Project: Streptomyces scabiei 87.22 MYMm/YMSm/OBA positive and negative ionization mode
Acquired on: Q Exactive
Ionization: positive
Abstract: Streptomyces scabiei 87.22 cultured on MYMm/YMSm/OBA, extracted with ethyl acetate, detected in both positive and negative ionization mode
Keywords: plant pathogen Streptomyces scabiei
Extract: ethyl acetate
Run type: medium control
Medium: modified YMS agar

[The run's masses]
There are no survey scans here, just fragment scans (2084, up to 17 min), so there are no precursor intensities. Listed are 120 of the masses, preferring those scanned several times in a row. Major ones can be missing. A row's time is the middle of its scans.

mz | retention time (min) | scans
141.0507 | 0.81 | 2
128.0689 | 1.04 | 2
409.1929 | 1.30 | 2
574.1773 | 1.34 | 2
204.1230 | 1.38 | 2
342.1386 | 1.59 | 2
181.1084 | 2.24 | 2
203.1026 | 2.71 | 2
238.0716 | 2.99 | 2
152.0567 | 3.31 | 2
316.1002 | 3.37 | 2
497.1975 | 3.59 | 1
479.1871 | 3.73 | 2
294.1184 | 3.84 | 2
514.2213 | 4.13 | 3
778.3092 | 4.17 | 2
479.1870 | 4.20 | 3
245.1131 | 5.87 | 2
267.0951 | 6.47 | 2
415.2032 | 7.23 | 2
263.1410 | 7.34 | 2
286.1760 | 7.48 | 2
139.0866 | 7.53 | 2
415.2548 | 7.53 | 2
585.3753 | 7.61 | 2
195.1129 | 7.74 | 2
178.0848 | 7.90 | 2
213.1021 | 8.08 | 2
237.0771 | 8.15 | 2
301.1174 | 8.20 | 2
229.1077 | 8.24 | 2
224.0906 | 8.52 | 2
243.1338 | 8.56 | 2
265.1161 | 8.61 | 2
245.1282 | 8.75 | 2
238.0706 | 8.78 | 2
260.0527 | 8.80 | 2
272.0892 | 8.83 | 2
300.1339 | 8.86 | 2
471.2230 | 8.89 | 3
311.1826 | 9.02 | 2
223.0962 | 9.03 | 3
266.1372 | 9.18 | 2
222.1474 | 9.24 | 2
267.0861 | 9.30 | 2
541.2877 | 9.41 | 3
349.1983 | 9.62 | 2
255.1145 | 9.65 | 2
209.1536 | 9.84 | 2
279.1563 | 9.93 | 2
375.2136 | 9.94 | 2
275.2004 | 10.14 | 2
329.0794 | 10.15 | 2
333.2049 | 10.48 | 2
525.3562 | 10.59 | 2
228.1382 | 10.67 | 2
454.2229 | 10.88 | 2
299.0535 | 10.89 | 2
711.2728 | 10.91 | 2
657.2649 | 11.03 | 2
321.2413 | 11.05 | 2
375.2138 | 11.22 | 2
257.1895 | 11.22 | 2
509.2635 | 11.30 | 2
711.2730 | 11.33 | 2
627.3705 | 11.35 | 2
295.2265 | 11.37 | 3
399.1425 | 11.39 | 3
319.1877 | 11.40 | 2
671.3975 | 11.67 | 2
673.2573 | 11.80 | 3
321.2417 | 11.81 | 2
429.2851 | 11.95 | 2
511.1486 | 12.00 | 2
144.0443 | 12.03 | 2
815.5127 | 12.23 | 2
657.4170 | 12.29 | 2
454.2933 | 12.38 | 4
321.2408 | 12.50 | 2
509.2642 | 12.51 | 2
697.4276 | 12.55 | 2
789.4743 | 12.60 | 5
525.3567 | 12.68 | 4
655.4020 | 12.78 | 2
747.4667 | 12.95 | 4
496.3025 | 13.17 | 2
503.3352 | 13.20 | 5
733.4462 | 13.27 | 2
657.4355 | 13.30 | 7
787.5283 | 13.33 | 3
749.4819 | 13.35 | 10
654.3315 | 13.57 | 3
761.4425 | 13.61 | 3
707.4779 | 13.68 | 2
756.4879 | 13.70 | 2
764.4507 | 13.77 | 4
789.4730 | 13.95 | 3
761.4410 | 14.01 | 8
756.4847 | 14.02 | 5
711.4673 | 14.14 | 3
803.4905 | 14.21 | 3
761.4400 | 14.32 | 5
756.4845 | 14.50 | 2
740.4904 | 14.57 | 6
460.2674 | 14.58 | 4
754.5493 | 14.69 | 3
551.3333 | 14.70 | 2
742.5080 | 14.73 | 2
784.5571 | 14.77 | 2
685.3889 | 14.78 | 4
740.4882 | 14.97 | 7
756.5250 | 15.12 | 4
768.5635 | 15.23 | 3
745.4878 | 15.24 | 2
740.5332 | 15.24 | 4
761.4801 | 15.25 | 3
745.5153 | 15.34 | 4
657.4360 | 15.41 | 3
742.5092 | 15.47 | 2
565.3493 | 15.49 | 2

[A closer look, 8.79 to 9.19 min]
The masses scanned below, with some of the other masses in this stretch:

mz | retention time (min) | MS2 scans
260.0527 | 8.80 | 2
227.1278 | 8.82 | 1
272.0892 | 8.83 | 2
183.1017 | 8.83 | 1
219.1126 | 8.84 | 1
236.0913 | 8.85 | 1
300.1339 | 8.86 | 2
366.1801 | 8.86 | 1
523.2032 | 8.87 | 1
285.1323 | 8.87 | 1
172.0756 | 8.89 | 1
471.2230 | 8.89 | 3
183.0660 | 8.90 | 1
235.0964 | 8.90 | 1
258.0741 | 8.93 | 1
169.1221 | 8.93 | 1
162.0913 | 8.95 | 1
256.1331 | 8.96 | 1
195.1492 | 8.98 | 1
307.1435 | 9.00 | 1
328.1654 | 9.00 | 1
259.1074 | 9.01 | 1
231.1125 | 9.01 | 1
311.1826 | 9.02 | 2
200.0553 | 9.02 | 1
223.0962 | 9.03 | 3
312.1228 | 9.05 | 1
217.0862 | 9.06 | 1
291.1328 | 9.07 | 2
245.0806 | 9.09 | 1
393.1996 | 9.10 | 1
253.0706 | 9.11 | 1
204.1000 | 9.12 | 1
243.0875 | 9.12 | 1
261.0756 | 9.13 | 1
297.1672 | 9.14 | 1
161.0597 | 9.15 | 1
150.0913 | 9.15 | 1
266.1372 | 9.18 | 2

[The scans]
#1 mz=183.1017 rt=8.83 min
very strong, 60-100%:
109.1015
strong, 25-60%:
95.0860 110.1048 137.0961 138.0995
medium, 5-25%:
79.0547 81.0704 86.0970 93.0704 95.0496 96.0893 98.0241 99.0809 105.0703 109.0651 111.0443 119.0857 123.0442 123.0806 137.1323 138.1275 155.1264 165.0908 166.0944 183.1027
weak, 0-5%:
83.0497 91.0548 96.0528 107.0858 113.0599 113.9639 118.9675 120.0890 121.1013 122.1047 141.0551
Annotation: C10H15O3+; most likely C10H14O3 as [M+H]+. No structure assigned. This scan alone may not settle the call.
Ranked candidates for C10H14O3 [M+H]+: Ramulosin, CC1CC2CCCC(O)=C2C(=O)O1 (0.08); Xylariolide F, Cc1oc(=O)ccc1CCC(C)O (0.04); something else (0.88)
Peak formulas, by exact mass: 79.0547 C6H7+; 81.0704 C6H9+; 83.0497 C5H7O+; 91.0548 C7H7+; 93.0704 C7H9+; 95.0496 C6H7O+; 95.0860 C7H11+; 99.0809 C6H11O+; 105.0703 C8H9+; 107.0858 C8H11+; 109.0651 C7H9O+; 109.1015 C8H13+; 111.0443 C6H7O2+; 113.0599 C6H9O2+; 119.0857 C9H11+; 123.0442 C7H7O2+; 123.0806 C8H11O+; 137.0961 C9H13O+; 141.0551 C7H9O3+; 165.0908 C10H13O2+; 183.1027 C10H15O3+ (precursor)

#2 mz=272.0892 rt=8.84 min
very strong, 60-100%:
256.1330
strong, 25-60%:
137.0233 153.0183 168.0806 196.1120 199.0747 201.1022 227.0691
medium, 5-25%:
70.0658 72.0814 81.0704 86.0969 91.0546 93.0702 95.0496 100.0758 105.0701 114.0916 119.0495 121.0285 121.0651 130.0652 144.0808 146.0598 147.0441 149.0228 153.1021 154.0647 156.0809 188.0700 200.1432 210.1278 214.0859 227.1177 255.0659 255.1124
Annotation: Losses from the precursor: CH3NO to 227.0691. By mass alone: 156.0809 C11H10N+, 153.1021 C8H13N2O+, 146.0598 C9H8NO+, 144.0808 C10H10N+, 130.0652 C9H8N+, 121.0651 C8H9O+, 114.0916 C6H12NO+, 105.0701 C8H9+, 100.0758 C5H10NO+, 95.0496 C6H7O+, 93.0702 C7H9+, 91.0546 C7H7+, 86.0969 C5H12N+, 81.0704 C6H9+, 72.0814 C4H10N+. No confident formula. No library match.

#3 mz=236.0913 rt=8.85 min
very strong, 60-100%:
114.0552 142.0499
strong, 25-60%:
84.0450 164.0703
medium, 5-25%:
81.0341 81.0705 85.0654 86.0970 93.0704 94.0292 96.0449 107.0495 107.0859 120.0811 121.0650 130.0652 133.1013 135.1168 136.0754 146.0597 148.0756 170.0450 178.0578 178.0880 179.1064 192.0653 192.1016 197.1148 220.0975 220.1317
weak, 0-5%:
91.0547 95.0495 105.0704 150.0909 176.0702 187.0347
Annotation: Best ion formula, uncertain: C12H14NO4+.
Peak formulas, by exact mass: 81.0341 C5H5O+; 81.0705 C6H9+; 84.0450 C4H6NO+; 85.0654 C5H9O+; 91.0547 C7H7+; 93.0704 C7H9+; 94.0292 C5H4NO+; 95.0495 C6H7O+; 96.0449 C5H6NO+; 105.0704 C8H9+; 107.0495 C7H7O+; 107.0859 C8H11+; 114.0552 C5H8NO2+; 120.0811 C8H10N+; 121.0650 C8H9O+; 130.0652 C9H8N+; 133.1013 C10H13+; 136.0754 C8H10NO+; 142.0499 C6H8NO3+; 146.0597 C9H8NO+; 148.0756 C9H10NO+; 150.0909 C9H12NO+; 164.0703 C9H10NO2+; 170.0450 C7H8NO4+; 176.0702 C10H10NO2+; 192.0653 C10H10NO3+; 192.1016 C11H14NO2+

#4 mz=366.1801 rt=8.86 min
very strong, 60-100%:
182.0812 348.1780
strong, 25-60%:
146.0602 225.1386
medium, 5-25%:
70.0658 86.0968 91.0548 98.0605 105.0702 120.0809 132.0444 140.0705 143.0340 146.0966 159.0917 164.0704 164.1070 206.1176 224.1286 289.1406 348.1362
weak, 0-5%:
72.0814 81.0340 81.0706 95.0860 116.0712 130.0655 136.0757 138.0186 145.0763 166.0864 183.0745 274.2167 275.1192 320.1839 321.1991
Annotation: By mass alone: 164.1070 C10H14NO+, 159.0917 C10H11N2+, 146.0966 C10H12N+, 143.0340 C6H7O4+, 140.0705 C7H10NO2+, 120.0809 C8H10N+, 105.0702 C8H9+, 98.0605 C5H8NO+, 91.0548 C7H7+, 86.0968 C5H12N+. No confident formula. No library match.

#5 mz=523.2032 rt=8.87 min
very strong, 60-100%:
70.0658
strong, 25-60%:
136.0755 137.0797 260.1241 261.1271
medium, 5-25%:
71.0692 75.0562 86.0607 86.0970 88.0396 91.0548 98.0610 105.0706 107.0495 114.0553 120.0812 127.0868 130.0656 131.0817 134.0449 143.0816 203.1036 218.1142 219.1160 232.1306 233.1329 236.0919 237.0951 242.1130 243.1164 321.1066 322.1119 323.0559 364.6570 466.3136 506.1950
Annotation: C23H31N4O10+; most likely C23H30N4O10 as [M+H]+. No structure assigned.
Ranked candidates for C23H30N4O10 [M+H]+: O=C(O)CCC(=O)NC(Cc1ccc(O)cc1)C(=O)NCC(=O)N1CCCC1C(=O)NC(CO)C(=O)O (in silico) (0.18); something else (0.82)
Peak formulas, by exact mass: 70.0658 C4H8N+; 75.0562 C2H7N2O+; 86.0607 C4H8NO+; 86.0970 C5H12N+; 88.0396 C3H6NO2+; 91.0548 C7H7+; 98.0610 C5H8NO+; 105.0706 C8H9+; 107.0495 C7H7O+; 114.0553 C5H8NO2+; 120.0812 C8H10N+; 127.0868 C6H11N2O+; 130.0656 C9H8N+; 131.0817 C5H11N2O2+; 134.0449 C4H8NO4+; 136.0755 C8H10NO+; 143.0816 C6H11N2O2+; 203.1036 C8H15N2O4+; 218.1142 C8H16N3O4+; 233.1329 C18H17+; 236.0919 C12H14NO4+; 242.1130 C10H16N3O4+; 243.1164 C19H15+; 260.1241 C10H18N3O5+; 261.1271 C19H17O+; 322.1119 C10H18N4O8+•

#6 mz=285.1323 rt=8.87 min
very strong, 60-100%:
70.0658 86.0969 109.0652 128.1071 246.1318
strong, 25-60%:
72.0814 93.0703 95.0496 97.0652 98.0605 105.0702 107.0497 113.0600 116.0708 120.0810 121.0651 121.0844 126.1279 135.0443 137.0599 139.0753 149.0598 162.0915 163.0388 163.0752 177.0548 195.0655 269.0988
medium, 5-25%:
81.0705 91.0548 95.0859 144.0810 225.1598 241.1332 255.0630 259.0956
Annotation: Losses from the precursor: C6H10O4 to 139.0753, C6H12O6 to 105.0702. By mass alone: 144.0810 C10H10N+, 137.0599 C8H9O2+, 128.1071 C7H14NO+, 126.1279 C8H16N+, 121.0651 C8H9O+, 120.0810 C8H10N+, 116.0708 C5H10NO2+, 113.0600 C6H9O2+, 109.0652 C7H9O+, 107.0497 C7H7O+, 105.0702 C8H9+, 98.0605 C5H8NO+, 97.0652 C6H9O+, 95.0859 C7H11+, 95.0496 C6H7O+, 93.0703 C7H9+, 91.0548 C7H7+, 86.0969 C5H12N+, 81.0705 C6H9+. No confident formula. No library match.

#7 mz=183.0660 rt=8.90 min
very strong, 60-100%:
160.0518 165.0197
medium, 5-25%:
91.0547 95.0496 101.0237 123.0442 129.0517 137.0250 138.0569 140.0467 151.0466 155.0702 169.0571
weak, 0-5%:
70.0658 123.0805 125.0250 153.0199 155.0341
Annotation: Best ion formula, uncertain: C9H11O4+. Much of the strong signal is not assigned to this ion.

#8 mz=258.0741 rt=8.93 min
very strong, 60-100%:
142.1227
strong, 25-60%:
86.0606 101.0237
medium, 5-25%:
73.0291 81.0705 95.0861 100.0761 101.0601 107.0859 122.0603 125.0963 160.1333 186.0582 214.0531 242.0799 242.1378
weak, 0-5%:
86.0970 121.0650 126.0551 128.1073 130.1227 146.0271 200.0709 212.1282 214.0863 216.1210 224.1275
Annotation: By mass alone: 122.0603 C7H8NO+, 107.0859 C8H11+, 101.0601 C5H9O2+, 101.0237 C4H5O3+, 100.0761 C5H10NO+, 95.0861 C7H11+, 86.0606 C4H8NO+, 81.0705 C6H9+. No confident formula. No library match.

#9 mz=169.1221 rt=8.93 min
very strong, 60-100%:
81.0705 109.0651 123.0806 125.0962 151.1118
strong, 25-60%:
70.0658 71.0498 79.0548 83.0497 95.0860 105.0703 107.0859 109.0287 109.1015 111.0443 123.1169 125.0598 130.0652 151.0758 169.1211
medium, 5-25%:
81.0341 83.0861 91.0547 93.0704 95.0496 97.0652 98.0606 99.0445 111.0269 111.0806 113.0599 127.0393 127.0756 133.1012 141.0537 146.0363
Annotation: Losses from the precursor: H2O to 151.1118, CH2O2 to 123.1169, C2H6O to 123.0806, C2H4O2 to 109.1015. By mass alone: 151.1118 C10H15O+, 127.0756 C7H11O2+, 125.0962 C8H13O+, 125.0598 C7H9O2+, 123.1169 C9H15+, 123.0806 C8H11O+, 113.0599 C6H9O2+, 111.0806 C7H11O+, 111.0443 C6H7O2+, 109.1015 C8H13+, 109.0651 C7H9O+, 107.0859 C8H11+, 99.0445 C5H7O2+, 98.0606 C5H8NO+, 97.0652 C6H9O+, 95.0860 C7H11+, 95.0496 C6H7O+, 93.0704 C7H9+, 83.0861 C6H11+, 83.0497 C5H7O+, 81.0705 C6H9+, 81.0341 C5H5O+, 79.0548 C6H7+. No confident formula. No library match.

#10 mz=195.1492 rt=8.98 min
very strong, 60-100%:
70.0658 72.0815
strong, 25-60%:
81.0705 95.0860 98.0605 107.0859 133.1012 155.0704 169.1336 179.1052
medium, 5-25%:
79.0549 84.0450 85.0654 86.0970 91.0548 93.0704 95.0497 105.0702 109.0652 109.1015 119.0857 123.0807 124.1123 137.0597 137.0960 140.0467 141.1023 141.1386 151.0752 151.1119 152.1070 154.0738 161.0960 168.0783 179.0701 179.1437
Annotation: Best ion formula, uncertain: C11H19N2O+. Another ion of the same compound would help confirm this.
Peak formulas, by exact mass: 70.0658 C4H8N+; 72.0815 C4H10N+; 79.0549 C6H7+; 81.0705 C6H9+; 84.0450 C4H6NO+; 85.0654 C5H9O+; 86.0970 C5H12N+; 91.0548 C7H7+; 93.0704 C7H9+; 95.0497 C6H7O+; 95.0860 C7H11+; 98.0605 C5H8NO+; 105.0702 C8H9+; 107.0859 C8H11+; 109.0652 C7H9O+; 109.1015 C8H13+; 119.0857 C9H11+; 123.0807 C8H11O+; 124.1123 C8H14N+; 133.1012 C10H13+; 137.0960 C9H13O+; 141.1023 C7H13N2O+; 141.1386 C8H17N2+; 151.1119 C10H15O+; 152.1070 C9H14NO+; 169.1336 C9H17N2O+

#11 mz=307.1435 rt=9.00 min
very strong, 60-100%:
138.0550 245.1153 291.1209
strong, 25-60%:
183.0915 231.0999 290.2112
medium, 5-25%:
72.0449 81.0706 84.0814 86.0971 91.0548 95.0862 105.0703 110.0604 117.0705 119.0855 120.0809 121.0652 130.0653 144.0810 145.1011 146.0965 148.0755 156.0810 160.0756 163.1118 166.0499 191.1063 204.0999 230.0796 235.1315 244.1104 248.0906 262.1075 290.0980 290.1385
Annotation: Probably not a sample metabolite as such: calcium adduct ion, CaC13H26NO3Na+.

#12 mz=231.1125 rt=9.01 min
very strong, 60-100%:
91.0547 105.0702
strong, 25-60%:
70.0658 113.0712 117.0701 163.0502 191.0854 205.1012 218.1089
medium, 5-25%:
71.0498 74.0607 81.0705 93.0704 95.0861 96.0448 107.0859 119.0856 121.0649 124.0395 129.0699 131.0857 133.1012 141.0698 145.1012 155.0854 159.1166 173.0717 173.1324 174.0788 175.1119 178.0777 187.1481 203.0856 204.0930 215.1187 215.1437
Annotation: Best ion formula, uncertain: C13H15N2O2+. Another ion of the same compound would help confirm this.
Peak formulas, by exact mass: 70.0658 C4H8N+; 71.0498 C4H7O+; 74.0607 C3H8NO+; 81.0705 C6H9+; 91.0547 C7H7+; 93.0704 C7H9+; 95.0861 C7H11+; 96.0448 C5H6NO+; 105.0702 C8H9+; 107.0859 C8H11+; 113.0712 C5H9N2O+; 117.0701 C9H9+; 119.0856 C9H11+; 121.0649 C8H9O+; 124.0395 C6H6NO2+; 129.0699 C10H9+; 131.0857 C10H11+; 133.1012 C10H13+; 141.0698 C11H9+; 145.1012 C11H13+; 155.0854 C12H11+; 159.1166 C12H15+; 163.0502 C8H7N2O2+; 173.0717 C10H9N2O+; 174.0788 C10H10N2O+•; 175.1119 C12H15O+

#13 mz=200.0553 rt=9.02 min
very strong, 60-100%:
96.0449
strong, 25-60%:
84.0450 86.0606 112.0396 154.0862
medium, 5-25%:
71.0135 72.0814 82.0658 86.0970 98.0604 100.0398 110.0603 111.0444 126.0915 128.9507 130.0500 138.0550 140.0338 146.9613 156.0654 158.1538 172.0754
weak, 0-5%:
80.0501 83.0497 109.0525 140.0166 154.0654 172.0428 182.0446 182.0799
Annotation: Tentatively Clavulanic acid, O=C(O)C1C(=CCO)OC2CC(=O)N21 or a related isomer (C8H9NO5, [M+H]+).
Ranked candidates for C8H9NO5 [M+H]+: Clavulanic acid, O=C(O)C1C(=CCO)OC2CC(=O)N21 (0.45); 2-(prop-2-ynoylamino)pentanedioic acid, C#CC(=O)NC(CCC(=O)O)C(=O)O (0.25); something else (0.30)
Peak formulas, by exact mass: 71.0135 C3H3O2+; 82.0658 C5H8N+; 83.0497 C5H7O+; 84.0450 C4H6NO+; 86.0606 C4H8NO+; 96.0449 C5H6NO+; 98.0604 C5H8NO+; 100.0398 C4H6NO2+; 110.0603 C6H8NO+; 111.0444 C6H7O2+; 112.0396 C5H6NO2+; 130.0500 C5H8NO3+; 138.0550 C7H8NO2+; 140.0338 C6H6NO3+; 156.0654 C7H10NO3+; 182.0446 C8H8NO4+

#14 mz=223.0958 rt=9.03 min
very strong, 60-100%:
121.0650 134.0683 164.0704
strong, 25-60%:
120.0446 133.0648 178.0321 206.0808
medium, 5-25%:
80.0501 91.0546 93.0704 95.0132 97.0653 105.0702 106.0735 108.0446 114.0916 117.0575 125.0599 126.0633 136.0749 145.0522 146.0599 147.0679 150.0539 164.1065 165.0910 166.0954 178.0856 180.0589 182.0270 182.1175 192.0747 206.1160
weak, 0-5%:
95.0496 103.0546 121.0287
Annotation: By mass alone: 146.0599 C9H8NO+, 125.0599 C7H9O2+, 121.0650 C8H9O+, 114.0916 C6H12NO+, 105.0702 C8H9+, 97.0653 C6H9O+, 95.0132 C5H3O2+, 93.0704 C7H9+, 91.0546 C7H7+, 80.0501 C5H6N+. No confident formula. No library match.

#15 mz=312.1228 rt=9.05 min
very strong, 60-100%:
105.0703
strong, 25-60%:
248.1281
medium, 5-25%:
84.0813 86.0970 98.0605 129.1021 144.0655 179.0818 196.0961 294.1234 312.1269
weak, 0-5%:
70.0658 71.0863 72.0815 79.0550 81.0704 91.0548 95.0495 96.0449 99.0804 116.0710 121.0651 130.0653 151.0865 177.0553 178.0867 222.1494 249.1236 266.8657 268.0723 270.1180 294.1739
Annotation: Candidate ion formulas, none certain: C18H18NO4+ 0.89. If C18H18NO4+: fragments: 144.0655 C6H10NO3+, 130.0653 C9H8N+, 116.0710 C5H10NO2+, 105.0703 C8H9+, 98.0605 C5H8NO+, 84.0813 C5H10N+, 81.0704 C6H9+, 70.0658 C4H8N+. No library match.

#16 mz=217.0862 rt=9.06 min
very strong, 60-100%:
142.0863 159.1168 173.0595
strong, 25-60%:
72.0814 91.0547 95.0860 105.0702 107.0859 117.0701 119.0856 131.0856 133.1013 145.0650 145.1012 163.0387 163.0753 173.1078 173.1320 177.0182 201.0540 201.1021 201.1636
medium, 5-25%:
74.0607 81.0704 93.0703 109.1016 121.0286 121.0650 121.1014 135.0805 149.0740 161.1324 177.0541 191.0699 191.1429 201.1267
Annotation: Losses from the precursor: C3H2O3 to 131.0856. By mass alone: 145.1012 C11H13+, 142.0863 C7H12NO2+, 135.0805 C9H11O+, 131.0856 C10H11+, 121.0650 C8H9O+, 119.0856 C9H11+, 117.0701 C9H9+, 107.0859 C8H11+, 105.0702 C8H9+, 95.0860 C7H11+, 93.0703 C7H9+, 91.0547 C7H7+, 81.0704 C6H9+, 74.0607 C3H8NO+. No confident formula. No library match.

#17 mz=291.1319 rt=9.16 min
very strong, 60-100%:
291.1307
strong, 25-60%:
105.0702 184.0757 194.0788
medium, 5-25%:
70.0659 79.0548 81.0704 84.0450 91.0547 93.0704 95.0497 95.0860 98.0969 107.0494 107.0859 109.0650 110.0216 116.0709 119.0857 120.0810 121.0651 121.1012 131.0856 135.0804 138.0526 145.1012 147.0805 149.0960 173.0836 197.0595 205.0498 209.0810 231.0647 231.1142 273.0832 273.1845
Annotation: By mass alone: 149.0960 C10H13O+, 145.1012 C11H13+, 135.0804 C9H11O+, 131.0856 C10H11+, 121.1012 C9H13+, 121.0651 C8H9O+, 120.0810 C8H10N+, 119.0857 C9H11+, 116.0709 C5H10NO2+, 109.0650 C7H9O+, 107.0859 C8H11+, 107.0494 C7H7O+, 105.0702 C8H9+, 98.0969 C6H12N+, 95.0860 C7H11+, 95.0497 C6H7O+, 93.0704 C7H9+, 91.0547 C7H7+, 84.0450 C4H6NO+, 81.0704 C6H9+, 79.0548 C6H7+. No confident formula. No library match.

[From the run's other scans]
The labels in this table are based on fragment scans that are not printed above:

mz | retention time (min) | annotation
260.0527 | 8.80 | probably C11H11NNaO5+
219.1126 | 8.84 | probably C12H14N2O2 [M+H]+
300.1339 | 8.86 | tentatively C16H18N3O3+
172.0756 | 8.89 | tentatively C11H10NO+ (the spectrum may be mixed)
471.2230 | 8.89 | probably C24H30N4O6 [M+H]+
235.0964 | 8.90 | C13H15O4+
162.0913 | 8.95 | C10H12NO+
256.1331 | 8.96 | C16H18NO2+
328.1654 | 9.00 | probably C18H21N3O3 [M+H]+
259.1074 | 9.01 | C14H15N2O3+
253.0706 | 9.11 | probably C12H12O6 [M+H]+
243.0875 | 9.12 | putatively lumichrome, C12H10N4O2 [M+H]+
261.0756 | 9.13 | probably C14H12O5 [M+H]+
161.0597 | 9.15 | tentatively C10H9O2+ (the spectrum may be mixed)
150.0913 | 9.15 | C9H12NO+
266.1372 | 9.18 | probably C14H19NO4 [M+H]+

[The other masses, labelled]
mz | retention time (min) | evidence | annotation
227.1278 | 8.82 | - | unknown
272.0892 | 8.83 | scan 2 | unknown
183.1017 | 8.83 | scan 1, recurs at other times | probably C10H14O3 [M+H]+ (perhaps background, or a peak's tail)
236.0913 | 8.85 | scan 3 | tentatively C12H14NO4+
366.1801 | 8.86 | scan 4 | unknown
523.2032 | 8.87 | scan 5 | probably C23H30N4O10 [M+H]+
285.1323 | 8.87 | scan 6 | unknown
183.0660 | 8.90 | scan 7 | tentatively C9H11O4+ (the spectrum may be mixed)
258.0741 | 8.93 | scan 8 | unknown
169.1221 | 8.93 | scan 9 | unknown
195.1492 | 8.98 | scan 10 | tentatively C11H19N2O+
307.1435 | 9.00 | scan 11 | probably a calcium adduct ion
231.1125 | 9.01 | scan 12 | tentatively C13H15N2O2+
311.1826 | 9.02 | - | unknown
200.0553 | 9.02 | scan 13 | tentatively Clavulanic acid or an isomer, C8H9NO5 [M+H]+
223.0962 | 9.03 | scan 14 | unknown
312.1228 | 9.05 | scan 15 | unknown
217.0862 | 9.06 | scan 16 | unknown
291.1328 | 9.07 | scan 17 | unknown
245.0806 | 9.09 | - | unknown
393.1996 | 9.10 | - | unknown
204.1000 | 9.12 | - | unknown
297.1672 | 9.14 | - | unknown